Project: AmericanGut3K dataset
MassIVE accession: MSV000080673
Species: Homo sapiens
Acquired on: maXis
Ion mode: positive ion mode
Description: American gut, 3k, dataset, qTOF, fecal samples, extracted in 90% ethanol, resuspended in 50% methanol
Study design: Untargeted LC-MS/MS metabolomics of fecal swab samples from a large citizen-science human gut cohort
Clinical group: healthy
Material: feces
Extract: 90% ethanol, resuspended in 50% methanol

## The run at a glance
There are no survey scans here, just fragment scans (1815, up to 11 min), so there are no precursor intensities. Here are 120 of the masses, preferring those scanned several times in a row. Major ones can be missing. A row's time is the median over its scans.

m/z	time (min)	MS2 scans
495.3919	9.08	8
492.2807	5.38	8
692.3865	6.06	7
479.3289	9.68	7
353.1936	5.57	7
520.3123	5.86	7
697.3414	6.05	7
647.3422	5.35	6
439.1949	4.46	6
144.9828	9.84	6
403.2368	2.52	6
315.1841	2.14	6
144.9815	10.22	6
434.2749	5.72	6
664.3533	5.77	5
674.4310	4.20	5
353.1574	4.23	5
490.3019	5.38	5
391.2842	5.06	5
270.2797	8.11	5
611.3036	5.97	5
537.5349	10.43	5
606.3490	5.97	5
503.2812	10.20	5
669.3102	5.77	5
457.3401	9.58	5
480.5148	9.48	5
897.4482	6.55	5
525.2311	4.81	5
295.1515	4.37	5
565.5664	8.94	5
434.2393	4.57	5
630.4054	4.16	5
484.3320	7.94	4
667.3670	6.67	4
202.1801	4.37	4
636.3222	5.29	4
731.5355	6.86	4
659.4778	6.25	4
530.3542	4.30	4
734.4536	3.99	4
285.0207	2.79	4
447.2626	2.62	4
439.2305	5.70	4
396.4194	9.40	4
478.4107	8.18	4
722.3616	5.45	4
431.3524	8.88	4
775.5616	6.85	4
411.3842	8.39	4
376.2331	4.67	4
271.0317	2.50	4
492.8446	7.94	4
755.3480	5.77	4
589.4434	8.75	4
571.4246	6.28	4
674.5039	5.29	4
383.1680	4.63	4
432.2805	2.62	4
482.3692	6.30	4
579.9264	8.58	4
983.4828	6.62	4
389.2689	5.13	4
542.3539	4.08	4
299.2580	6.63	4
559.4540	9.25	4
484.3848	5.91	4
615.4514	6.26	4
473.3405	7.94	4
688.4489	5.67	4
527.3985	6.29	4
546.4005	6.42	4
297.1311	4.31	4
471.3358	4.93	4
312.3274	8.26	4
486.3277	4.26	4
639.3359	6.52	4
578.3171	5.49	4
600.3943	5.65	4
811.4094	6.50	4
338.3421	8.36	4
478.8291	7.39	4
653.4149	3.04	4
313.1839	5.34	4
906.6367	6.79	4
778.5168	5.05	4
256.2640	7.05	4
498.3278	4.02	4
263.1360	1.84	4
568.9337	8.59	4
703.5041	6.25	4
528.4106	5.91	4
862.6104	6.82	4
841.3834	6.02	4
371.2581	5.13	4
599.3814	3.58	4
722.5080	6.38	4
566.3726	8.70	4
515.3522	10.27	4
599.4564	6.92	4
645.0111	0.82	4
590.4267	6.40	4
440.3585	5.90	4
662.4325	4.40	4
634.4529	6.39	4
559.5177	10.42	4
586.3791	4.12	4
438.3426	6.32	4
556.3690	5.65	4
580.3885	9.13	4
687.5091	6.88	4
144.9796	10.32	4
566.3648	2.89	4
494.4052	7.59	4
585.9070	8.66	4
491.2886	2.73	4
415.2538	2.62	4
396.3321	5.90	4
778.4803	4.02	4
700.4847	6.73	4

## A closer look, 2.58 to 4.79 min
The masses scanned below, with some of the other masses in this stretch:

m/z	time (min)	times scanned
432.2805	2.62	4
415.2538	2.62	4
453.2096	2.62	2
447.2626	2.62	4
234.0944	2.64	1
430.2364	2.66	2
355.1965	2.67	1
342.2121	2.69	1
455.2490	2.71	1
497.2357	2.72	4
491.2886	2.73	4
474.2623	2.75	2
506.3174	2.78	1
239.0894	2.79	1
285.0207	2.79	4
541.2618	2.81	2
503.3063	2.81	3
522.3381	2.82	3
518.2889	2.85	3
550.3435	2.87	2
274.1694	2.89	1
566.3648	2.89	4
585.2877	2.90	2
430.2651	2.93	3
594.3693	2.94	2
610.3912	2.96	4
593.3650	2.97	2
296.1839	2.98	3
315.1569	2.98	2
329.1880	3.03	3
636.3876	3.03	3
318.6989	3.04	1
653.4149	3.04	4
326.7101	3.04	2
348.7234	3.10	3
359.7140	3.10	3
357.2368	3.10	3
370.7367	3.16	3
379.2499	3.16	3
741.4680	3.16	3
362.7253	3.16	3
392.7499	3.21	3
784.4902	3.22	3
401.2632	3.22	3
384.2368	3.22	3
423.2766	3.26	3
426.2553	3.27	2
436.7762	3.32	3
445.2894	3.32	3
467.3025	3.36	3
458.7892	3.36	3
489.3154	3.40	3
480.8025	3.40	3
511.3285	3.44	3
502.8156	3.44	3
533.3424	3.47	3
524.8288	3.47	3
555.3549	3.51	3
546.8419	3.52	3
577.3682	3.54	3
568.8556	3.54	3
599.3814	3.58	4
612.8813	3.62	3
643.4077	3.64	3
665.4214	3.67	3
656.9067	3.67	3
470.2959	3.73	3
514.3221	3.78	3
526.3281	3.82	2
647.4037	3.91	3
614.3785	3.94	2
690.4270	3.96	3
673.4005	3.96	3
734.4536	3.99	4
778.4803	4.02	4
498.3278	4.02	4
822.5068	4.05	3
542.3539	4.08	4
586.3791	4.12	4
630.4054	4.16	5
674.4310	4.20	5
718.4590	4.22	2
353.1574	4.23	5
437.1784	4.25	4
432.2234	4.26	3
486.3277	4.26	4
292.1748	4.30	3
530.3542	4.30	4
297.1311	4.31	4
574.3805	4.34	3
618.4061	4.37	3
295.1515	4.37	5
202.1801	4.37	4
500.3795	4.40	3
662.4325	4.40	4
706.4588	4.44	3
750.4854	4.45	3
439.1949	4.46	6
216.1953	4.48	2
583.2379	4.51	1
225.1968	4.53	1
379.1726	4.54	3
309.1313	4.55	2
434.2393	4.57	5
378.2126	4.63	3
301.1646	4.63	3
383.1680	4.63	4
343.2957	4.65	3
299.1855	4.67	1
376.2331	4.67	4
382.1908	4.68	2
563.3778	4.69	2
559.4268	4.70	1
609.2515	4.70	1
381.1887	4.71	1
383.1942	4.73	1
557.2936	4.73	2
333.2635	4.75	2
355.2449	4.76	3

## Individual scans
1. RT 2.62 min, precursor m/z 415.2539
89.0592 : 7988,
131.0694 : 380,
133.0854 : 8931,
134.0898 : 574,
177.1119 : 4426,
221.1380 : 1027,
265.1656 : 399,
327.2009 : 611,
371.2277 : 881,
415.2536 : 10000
Level 2: Nonaethylene glycol | C18H38O10 | [M+H]+ | OCCOCCOCCOCCOCCOCCOCCOCCOCCO

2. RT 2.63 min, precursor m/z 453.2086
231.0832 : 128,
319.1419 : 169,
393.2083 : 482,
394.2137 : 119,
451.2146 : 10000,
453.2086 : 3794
Elutes with scan 1, and together they fit one molecule, C18H38O10, as [M+H]+ there and [M+K]+ here. That would make the ion C18H38KO10+.

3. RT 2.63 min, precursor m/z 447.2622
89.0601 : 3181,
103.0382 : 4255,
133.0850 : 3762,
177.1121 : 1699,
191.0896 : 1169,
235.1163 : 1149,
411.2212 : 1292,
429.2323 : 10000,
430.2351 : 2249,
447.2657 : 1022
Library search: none. No confident formula. Small ions: 103.0382 C4H7O3+, 89.0601 C4H9O2+.

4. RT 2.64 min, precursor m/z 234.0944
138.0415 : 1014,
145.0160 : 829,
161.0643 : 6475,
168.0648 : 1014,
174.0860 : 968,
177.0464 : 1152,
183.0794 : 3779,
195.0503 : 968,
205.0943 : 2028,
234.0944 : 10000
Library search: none. No confident formula. Small ions: 174.0860 C6H12N3O3+.

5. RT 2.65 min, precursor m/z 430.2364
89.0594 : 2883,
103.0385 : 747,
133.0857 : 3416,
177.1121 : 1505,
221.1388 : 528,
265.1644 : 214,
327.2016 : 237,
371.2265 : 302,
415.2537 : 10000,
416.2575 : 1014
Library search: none. No confident formula. Small ions: 103.0385 C4H7O3+, 89.0594 C4H9O2+.

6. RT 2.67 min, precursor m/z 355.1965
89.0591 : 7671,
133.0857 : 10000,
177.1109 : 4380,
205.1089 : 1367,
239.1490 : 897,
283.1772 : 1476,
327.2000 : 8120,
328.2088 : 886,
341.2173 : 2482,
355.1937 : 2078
Likely formula C15H30O9 ([M+H]+, ion C15H31O9+). (p = 0.78).
Ranked candidates for C15H30O9 [M+H]+: 0.19 O=COCCOCCOCCOCCOCCOCCOCCO (in silico); 0.81 not listed

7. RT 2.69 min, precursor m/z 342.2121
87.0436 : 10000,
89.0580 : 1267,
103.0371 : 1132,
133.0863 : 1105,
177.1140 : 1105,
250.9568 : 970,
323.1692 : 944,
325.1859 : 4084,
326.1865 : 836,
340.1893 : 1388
Best ion formula, uncertain: C14H32NO8+. This ion alone may not settle the call. (p = 0.82)

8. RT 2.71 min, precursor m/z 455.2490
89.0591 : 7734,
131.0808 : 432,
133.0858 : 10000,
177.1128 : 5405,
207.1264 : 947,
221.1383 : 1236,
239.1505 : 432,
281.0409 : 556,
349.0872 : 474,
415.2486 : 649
Best ion formula, uncertain: C20H39O11+. A better scan would help confirm this. (p = 0.88)

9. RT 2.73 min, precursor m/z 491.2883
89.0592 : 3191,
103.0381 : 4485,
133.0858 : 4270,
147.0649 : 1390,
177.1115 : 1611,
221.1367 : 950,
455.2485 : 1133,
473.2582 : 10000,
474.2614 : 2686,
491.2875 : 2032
Best ion formula, uncertain: C28H44O5P+. The call may need more than this one scan.

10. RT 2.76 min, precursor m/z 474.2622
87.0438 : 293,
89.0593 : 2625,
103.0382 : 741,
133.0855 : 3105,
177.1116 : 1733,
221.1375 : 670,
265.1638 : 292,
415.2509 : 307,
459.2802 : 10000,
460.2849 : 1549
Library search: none. No confident formula. Small ions: 103.0382 C4H7O3+, 89.0593 C4H9O2+.

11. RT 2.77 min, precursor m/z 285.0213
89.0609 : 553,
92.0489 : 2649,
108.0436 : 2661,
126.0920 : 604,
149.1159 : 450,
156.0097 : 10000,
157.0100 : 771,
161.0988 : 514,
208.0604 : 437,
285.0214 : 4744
[M+H]+ of C10H9ClN4O2S; probably Sulfachloropyridazine, Nc1ccc(S(=O)(=O)Nc2ccc(Cl)nn2)cc1 or a near isomer. A better scan would help confirm this. (p = 0.82)

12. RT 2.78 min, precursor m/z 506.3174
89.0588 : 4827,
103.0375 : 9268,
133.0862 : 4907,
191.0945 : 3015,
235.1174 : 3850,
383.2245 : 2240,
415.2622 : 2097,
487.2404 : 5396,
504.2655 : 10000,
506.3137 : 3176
Assigned product ions: 235.1174 C10H19O6+, 89.0588 C4H9O2+. Ion formula C21H48NO12+; adduct and structure open.

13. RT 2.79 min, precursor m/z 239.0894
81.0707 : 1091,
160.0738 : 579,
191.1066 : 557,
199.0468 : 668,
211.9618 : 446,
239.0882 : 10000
Best ion formula, uncertain: C10H16NaO5+. This ion alone may not settle the call.

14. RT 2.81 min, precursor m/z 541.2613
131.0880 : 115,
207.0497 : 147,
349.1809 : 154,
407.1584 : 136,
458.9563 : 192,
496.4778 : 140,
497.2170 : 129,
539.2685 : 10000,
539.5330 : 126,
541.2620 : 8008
Best ion formula, uncertain: C22H46KO12+. This ion alone may not settle the call.

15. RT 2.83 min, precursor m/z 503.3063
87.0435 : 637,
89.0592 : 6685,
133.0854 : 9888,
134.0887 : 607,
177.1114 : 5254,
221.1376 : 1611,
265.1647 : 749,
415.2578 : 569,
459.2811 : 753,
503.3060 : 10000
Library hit: undecaethylene glycol; C22H46O12; [M+H]+; OCCOCCOCCOCCOCCOCCOCCOCCOCCOCCOCCO.

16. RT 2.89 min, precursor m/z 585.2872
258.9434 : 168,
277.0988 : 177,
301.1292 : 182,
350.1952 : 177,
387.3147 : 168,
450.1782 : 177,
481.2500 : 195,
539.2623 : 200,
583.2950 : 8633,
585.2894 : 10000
Best ion formula, uncertain: C24H50KO13+. A better scan would help confirm this.

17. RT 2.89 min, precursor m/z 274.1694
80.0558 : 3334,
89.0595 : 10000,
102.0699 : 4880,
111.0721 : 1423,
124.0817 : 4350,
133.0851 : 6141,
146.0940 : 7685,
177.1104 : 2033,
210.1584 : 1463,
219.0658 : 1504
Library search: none. No confident formula.

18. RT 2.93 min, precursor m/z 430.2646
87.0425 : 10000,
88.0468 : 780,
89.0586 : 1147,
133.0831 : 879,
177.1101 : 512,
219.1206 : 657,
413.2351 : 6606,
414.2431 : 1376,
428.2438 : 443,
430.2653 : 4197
Best ion formula, uncertain: C18H40NO10+. This ion alone may not settle the call.

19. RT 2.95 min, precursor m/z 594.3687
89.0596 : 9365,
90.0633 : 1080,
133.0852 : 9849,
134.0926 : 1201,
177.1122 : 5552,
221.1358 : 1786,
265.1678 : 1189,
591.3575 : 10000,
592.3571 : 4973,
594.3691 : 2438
Likely formula C25H52O14 ([M+NH4]+, ion C25H56NO14+). (p = 0.88).
Ranked candidates for C25H52O14 [M+NH4]+: 0.08 OCCOCCOCCOCCOCCOCCOCCOCCOCCOCCOCCOCCOCO (in silico); 0.05 OCCOCCOCCOCCOCCOCCOCCOCCOCCOCCOCCOCC(O)CO (in silico); 0.87 not listed

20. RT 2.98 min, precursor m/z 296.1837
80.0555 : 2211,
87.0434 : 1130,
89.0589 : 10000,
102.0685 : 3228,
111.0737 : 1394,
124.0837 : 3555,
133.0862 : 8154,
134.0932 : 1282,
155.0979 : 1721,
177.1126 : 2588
Best ion formula, uncertain: C16H26NO4+. A better scan would help confirm this. (p = 0.70)

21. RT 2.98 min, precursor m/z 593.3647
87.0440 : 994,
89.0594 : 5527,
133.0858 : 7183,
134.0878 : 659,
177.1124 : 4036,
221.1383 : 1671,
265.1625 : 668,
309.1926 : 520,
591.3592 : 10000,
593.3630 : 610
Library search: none. No confident formula. Small ions: 89.0594 C4H9O2+, 87.0440 C4H7O2+.

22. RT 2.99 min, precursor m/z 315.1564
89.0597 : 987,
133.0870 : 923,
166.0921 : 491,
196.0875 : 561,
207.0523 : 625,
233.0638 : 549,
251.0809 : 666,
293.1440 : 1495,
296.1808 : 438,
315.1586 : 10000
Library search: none. No confident formula. Small ions: 89.0597 C4H9O2+.

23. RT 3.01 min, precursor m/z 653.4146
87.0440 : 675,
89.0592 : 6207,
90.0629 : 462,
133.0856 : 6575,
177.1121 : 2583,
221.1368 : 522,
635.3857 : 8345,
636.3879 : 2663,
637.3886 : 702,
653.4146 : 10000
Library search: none. No confident formula. Small ions: 89.0592 C4H9O2+, 87.0440 C4H7O2+.

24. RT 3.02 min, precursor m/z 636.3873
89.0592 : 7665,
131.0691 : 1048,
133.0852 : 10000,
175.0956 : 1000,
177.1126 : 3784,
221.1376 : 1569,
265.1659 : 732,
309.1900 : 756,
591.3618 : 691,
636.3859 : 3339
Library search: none. No confident formula. Small ions: 89.0592 C4H9O2+.

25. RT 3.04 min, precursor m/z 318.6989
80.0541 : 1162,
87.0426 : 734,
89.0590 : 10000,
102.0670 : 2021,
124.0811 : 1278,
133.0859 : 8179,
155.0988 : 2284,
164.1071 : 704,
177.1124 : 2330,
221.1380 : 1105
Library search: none. No confident formula. Small ions: 89.0590 C4H9O2+.

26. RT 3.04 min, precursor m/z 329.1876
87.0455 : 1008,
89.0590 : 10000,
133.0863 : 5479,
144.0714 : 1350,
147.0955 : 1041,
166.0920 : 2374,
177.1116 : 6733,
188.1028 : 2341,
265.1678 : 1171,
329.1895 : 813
Best ion formula, uncertain: C19H25N2O3+. A better scan would help confirm this. (p = 0.80)

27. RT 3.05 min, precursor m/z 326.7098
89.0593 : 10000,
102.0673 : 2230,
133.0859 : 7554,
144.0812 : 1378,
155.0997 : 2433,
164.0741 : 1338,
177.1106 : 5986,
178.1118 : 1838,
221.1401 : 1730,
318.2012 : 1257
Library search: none. No confident formula. Small ions: 89.0593 C4H9O2+.

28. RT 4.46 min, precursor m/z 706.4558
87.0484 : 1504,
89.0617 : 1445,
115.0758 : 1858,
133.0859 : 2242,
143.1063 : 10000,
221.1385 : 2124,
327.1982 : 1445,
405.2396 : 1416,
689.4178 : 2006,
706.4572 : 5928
Best ion formula, uncertain: C32H68NO15+. A better scan would help confirm this.

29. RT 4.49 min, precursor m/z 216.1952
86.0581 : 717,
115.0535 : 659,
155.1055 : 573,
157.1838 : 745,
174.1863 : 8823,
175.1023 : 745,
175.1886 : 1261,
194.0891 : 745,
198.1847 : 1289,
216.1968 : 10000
Ion formula C12H26NO2+; adduct and structure open. A better scan would help confirm this.

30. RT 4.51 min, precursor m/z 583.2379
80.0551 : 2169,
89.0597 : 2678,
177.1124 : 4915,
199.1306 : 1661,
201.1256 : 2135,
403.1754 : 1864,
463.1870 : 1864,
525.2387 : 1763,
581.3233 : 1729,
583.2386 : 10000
Best ion formula, uncertain: C28H39O13+. A better scan would help confirm this. Much of the strong signal is not assigned to this ion.

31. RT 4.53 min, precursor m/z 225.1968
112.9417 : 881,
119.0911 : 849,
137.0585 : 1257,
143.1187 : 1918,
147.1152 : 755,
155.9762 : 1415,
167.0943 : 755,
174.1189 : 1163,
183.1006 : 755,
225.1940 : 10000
Best ion formula, uncertain: C13H25N2O+.

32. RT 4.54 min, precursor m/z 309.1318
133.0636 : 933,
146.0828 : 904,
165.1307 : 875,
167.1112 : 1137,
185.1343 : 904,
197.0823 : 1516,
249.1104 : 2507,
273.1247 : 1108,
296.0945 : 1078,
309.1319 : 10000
Best ion formula, uncertain: C14H22NaO6+. A better scan would help confirm this.

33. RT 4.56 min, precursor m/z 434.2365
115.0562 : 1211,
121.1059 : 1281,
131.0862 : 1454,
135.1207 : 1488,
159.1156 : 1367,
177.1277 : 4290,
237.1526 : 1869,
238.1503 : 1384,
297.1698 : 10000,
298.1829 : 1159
Best ion formula, uncertain: C20H36NO9+. A better scan would help confirm this. (p = 0.81)

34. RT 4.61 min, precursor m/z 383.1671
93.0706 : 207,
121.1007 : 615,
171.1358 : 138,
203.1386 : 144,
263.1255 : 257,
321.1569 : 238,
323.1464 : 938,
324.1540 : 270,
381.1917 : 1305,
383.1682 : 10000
Best ion formula, uncertain: C17H28NaO8+. A better scan would help confirm this. (p = 0.81)

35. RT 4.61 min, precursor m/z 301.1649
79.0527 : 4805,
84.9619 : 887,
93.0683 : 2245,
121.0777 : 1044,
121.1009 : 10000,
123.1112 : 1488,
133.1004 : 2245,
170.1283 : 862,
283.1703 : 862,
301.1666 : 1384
Ion formula C15H25O6+; adduct and structure open. A better scan would help confirm this. (p = 0.94)

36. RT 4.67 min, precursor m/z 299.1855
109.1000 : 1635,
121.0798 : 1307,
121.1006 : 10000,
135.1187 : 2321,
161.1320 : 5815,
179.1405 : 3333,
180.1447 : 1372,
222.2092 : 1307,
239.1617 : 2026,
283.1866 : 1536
Likely formula C16H26O5 ([M+H]+, ion C16H27O5+). (p = 0.78).
Ranked candidates for C16H26O5 [M+H]+: 0.20 COC1OC(OC(C)=O)C23OCCC2C(C)CCC3C1C; 0.10 CC(=O)OCCCC(=O)C1(C)CC(OC(C)=O)CC1(C)C; 0.05 CC1(C)OC2CCC3(C)OC(=O)OCC3C2(C)CCC1O; 0.65 not listed

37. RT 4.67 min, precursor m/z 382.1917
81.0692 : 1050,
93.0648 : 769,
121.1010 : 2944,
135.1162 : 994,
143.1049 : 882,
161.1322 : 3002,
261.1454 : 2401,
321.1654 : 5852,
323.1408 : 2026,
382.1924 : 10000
Best ion formula, uncertain: C22H25FN3O2+. A better scan would help confirm this. (p = 0.78).
Ranked candidates for C22H24FN3O2 [M+H]+: 0.16 Benperidol, O=C(CCCN1CCC(n2c(=O)[nH]c3ccccc32)CC1)c1ccc(F)cc1; 0.84 not listed

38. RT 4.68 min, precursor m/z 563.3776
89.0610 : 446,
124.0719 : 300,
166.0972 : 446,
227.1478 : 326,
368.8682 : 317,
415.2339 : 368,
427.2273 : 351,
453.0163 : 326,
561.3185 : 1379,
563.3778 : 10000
Ion formula C27H56NaO10+; adduct and structure open. This ion alone may not settle the call.

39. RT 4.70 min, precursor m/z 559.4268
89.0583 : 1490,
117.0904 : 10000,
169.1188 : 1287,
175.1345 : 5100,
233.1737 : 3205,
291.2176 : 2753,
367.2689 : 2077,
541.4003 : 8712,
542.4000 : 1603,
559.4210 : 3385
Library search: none. No confident formula. Losses from the precursor: NH3 to 542.4000.

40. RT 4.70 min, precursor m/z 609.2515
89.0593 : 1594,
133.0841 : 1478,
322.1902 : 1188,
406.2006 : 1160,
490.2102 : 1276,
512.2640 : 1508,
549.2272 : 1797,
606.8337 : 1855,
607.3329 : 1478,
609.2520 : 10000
Best ion formula, uncertain: C28H42NaO13+. A better scan would help confirm this.

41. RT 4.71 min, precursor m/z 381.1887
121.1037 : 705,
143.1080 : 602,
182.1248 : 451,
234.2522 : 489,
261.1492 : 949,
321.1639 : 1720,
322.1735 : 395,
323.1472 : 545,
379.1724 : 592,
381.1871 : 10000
Best ion formula, uncertain: C18H30NaO7+.

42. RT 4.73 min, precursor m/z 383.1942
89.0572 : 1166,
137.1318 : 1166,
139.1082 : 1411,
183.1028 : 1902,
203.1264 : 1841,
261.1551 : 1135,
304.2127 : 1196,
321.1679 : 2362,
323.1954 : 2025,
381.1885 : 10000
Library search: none. No confident formula. Small ions: 137.1318 C10H17+.

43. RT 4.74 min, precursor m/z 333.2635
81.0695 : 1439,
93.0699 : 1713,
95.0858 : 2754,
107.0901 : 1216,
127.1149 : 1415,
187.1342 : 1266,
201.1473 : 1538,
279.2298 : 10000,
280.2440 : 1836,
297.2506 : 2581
Likely formula C18H36O5 ([M+H]+, ion C18H37O5+). (p = 0.77) Likely class: Fatty Acyls.

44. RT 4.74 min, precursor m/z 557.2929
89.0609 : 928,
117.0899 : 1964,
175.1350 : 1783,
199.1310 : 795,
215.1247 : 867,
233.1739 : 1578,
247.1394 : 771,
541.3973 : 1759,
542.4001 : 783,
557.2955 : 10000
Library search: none. No confident formula.

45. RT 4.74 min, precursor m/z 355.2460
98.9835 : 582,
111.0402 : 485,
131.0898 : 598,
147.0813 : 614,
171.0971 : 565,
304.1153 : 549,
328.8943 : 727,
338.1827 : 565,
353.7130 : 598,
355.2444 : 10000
Elutes with scan 43, and the two masses fit one molecule, C18H36O5, as [M+H]+ there and [M+Na]+ here. That would make the ion C18H36NaO5+.

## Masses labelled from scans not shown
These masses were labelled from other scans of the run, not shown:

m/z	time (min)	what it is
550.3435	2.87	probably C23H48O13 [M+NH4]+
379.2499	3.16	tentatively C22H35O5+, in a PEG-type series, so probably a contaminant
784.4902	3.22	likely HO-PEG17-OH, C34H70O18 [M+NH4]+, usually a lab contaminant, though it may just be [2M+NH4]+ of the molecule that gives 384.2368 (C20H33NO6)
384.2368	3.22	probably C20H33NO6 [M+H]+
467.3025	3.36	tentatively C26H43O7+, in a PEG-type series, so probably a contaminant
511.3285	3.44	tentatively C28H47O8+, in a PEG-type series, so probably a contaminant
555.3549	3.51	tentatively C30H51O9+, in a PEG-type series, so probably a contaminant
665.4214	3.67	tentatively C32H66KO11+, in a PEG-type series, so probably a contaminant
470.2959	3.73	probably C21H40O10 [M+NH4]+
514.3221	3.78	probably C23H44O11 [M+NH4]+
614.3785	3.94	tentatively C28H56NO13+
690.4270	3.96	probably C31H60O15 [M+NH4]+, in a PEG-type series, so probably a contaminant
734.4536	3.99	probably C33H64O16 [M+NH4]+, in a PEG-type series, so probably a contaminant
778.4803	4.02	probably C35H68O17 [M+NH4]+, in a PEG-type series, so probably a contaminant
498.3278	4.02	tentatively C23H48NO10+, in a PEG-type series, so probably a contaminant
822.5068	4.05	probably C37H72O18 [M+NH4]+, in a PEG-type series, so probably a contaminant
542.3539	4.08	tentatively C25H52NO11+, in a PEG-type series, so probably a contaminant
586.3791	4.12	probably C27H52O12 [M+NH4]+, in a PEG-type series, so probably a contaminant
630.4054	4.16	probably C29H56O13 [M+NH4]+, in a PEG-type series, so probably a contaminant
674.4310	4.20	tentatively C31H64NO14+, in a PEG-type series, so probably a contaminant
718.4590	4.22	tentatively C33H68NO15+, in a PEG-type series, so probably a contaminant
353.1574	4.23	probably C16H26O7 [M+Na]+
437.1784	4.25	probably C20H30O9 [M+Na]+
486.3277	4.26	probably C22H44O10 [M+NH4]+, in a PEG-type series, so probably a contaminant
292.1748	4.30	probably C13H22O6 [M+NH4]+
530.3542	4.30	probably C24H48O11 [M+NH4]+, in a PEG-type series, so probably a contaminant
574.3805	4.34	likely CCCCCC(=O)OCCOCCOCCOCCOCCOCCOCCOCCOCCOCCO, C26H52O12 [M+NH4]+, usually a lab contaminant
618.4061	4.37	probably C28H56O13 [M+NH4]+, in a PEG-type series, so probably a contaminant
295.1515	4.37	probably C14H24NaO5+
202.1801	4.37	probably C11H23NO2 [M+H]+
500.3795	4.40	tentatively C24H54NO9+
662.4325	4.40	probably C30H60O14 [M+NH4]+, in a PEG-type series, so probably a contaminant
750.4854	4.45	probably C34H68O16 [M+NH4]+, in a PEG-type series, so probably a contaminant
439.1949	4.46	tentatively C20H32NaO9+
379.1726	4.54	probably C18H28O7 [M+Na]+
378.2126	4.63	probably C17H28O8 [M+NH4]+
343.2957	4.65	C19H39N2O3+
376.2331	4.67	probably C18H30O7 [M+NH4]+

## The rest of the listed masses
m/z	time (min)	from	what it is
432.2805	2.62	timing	probably [M+NH4]+ of the molecule that gives 415.2538 (putatively Nonaethylene glycol), usually a lab contaminant
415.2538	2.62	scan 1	putatively Nonaethylene glycol, C18H38O10 [M+H]+, usually a lab contaminant
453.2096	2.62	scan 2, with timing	probably [M+K]+ of the molecule that gives 415.2538 (putatively Nonaethylene glycol), usually a lab contaminant
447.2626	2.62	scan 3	unassigned
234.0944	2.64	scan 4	unassigned
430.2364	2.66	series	probably a PEG-type polymer or detergent, in a series with steps of C2H4O
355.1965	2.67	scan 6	probably C15H30O9 [M+H]+
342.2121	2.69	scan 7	tentatively C14H32NO8+
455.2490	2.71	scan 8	tentatively C20H39O11+
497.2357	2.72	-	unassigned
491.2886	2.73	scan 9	tentatively C28H44O5P+
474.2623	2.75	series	probably a PEG-type polymer or detergent, in a series with steps of C2H4O
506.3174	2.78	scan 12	probably C21H48NO12+
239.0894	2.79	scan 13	tentatively C10H16NaO5+
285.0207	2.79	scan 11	likely Sulfachloropyridazine or an isomer, C10H9ClN4O2S [M+H]+, often an added standard
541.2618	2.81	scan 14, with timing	probably [M+K]+ of the molecule that gives 503.3063 (putatively undecaethylene glycol), usually a lab contaminant
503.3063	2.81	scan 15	putatively undecaethylene glycol, C22H46O12 [M+H]+, usually a lab contaminant
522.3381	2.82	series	probably a PEG-type polymer or detergent, in a series with steps of C2H4O
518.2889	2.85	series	probably a PEG-type polymer or detergent, in a series with steps of C2H4O
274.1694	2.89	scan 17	unassigned
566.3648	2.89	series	probably a PEG-type polymer or detergent, in a series with steps of C2H4O
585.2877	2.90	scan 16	tentatively C24H50KO13+
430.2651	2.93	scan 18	tentatively C18H40NO10+, in a PEG-type series, so probably a contaminant
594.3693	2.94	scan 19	probably C25H52O14 [M+NH4]+
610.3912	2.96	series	probably a PEG-type polymer or detergent, in a series with steps of C2H4O
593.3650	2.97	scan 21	unassigned
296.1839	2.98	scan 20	tentatively C16H26NO4+
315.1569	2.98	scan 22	unassigned
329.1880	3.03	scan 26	tentatively C19H25N2O3+
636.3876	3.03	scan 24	unassigned
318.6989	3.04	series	probably a PEG-type polymer or detergent, in a series with steps of C2H4O
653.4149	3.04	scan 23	unassigned
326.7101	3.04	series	probably a PEG-type polymer or detergent, in a series with steps of C2H4O
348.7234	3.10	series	probably a PEG-type polymer or detergent, in a series with steps of C2H4O
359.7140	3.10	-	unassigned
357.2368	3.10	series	probably a PEG-type polymer or detergent, in a series with steps of C2H4O
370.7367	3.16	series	probably a PEG-type polymer or detergent, in a series with steps of C2H4O
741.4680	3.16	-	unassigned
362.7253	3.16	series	probably a PEG-type polymer or detergent, in a series with steps of C2H4O
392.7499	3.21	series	probably a PEG-type polymer or detergent, in a series with steps of C2H4O
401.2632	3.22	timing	probably [M+NH4]+ of the molecule that gives 384.2368 (C20H33NO6)
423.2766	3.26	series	probably a PEG-type polymer or detergent, in a series with steps of C2H4O
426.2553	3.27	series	probably a PEG-type polymer or detergent, in a series with steps of C2H4O
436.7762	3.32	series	probably a PEG-type polymer or detergent, in a series with steps of C2H4O
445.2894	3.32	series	probably a PEG-type polymer or detergent, in a series with steps of C2H4O
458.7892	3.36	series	probably a PEG-type polymer or detergent, in a series with steps of C2H4O
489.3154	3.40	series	probably a PEG-type polymer or detergent, in a series with steps of C2H4O
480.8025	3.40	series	probably a PEG-type polymer or detergent, in a series with steps of C2H4O
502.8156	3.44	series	probably a PEG-type polymer or detergent, in a series with steps of C2H4O
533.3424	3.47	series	probably a PEG-type polymer or detergent, in a series with steps of C2H4O
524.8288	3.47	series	probably a PEG-type polymer or detergent, in a series with steps of C2H4O
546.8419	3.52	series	probably a PEG-type polymer or detergent, in a series with steps of C2H4O
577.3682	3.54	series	probably a PEG-type polymer or detergent, in a series with steps of C2H4O
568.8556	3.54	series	probably a PEG-type polymer or detergent, in a series with steps of C2H4O
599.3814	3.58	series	probably a PEG-type polymer or detergent, in a series with steps of C2H4O
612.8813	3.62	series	probably a PEG-type polymer or detergent, in a series with steps of C2H4O
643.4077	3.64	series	probably a PEG-type polymer or detergent, in a series with steps of C2H4O
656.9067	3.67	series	probably a PEG-type polymer or detergent, in a series with steps of C2H4O
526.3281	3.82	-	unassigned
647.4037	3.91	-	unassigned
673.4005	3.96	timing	probably [M+H]+ of the molecule that gives 690.4270 (C31H60O15), in a PEG-type series, so probably a contaminant
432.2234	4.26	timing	probably [M+NH4]+ of the molecule that gives 437.1784 (C20H30O9)
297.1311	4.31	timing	probably [M+Na]+ of the molecule that gives 292.1748 (C13H22O6)
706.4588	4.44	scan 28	tentatively C32H68NO15+, in a PEG-type series, so probably a contaminant
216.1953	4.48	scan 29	probably C12H26NO2+
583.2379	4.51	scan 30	tentatively C28H39O13+ (the spectrum may be mixed)
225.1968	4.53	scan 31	tentatively C13H25N2O+
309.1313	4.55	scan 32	tentatively C14H22NaO6+
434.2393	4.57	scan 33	tentatively C20H36NO9+
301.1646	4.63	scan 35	probably C15H25O6+
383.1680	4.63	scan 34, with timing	probably [M+Na]+ of the molecule that gives 378.2126 (C17H28O8)
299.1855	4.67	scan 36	probably C16H26O5 [M+H]+
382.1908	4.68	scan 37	tentatively C22H25FN3O2+
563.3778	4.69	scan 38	probably C27H56NaO10+
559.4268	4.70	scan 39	unassigned
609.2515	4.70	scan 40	tentatively C28H42NaO13+
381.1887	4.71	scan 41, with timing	probably [M+Na]+ of the molecule that gives 376.2331 (C18H30O7)
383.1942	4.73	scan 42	unassigned
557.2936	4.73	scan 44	unassigned
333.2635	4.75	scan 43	probably C18H36O5 [M+H]+
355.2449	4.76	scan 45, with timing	probably [M+Na]+ of the molecule that gives 333.2635 (C18H36O5)

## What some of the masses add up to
- At 2.62 min, 3 masses probably come from one molecule, putatively Nonaethylene glycol (C18H38O10), usually a lab contaminant: 415.2538 [M+H]+, 432.2805 [M+NH4]+ and 453.2096 [M+K]+.
- At 2.81 min, 2 masses probably come from one molecule, putatively undecaethylene glycol (C22H46O12), usually a lab contaminant: 503.3063 [M+H]+ and 541.2618 [M+K]+.
- At 3.22 min, 2 masses probably come from one molecule, C20H33NO6: 384.2368 [M+H]+ and 401.2632 [M+NH4]+.
- At 3.96 min, 2 masses probably come from one molecule, C31H60O15, in a PEG-type series, so probably a contaminant: 690.4270 [M+NH4]+ and 673.4005 [M+H]+.
- At 4.25 min, 2 masses probably come from one molecule, C20H30O9: 437.1784 [M+Na]+ and 432.2234 [M+NH4]+.
- At 4.30 min, 2 masses probably come from one molecule, C13H22O6: 292.1748 [M+NH4]+ and 297.1311 [M+Na]+.
- At 4.63 min, 2 masses probably come from one molecule, C17H28O8: 378.2126 [M+NH4]+ and 383.1680 [M+Na]+.
- At 4.67 min, 2 masses probably come from one molecule, C18H30O7: 376.2331 [M+NH4]+ and 381.1887 [M+Na]+.
- At 4.75 min, 2 masses probably come from one molecule, C18H36O5: 333.2635 [M+H]+ and 355.2449 [M+Na]+.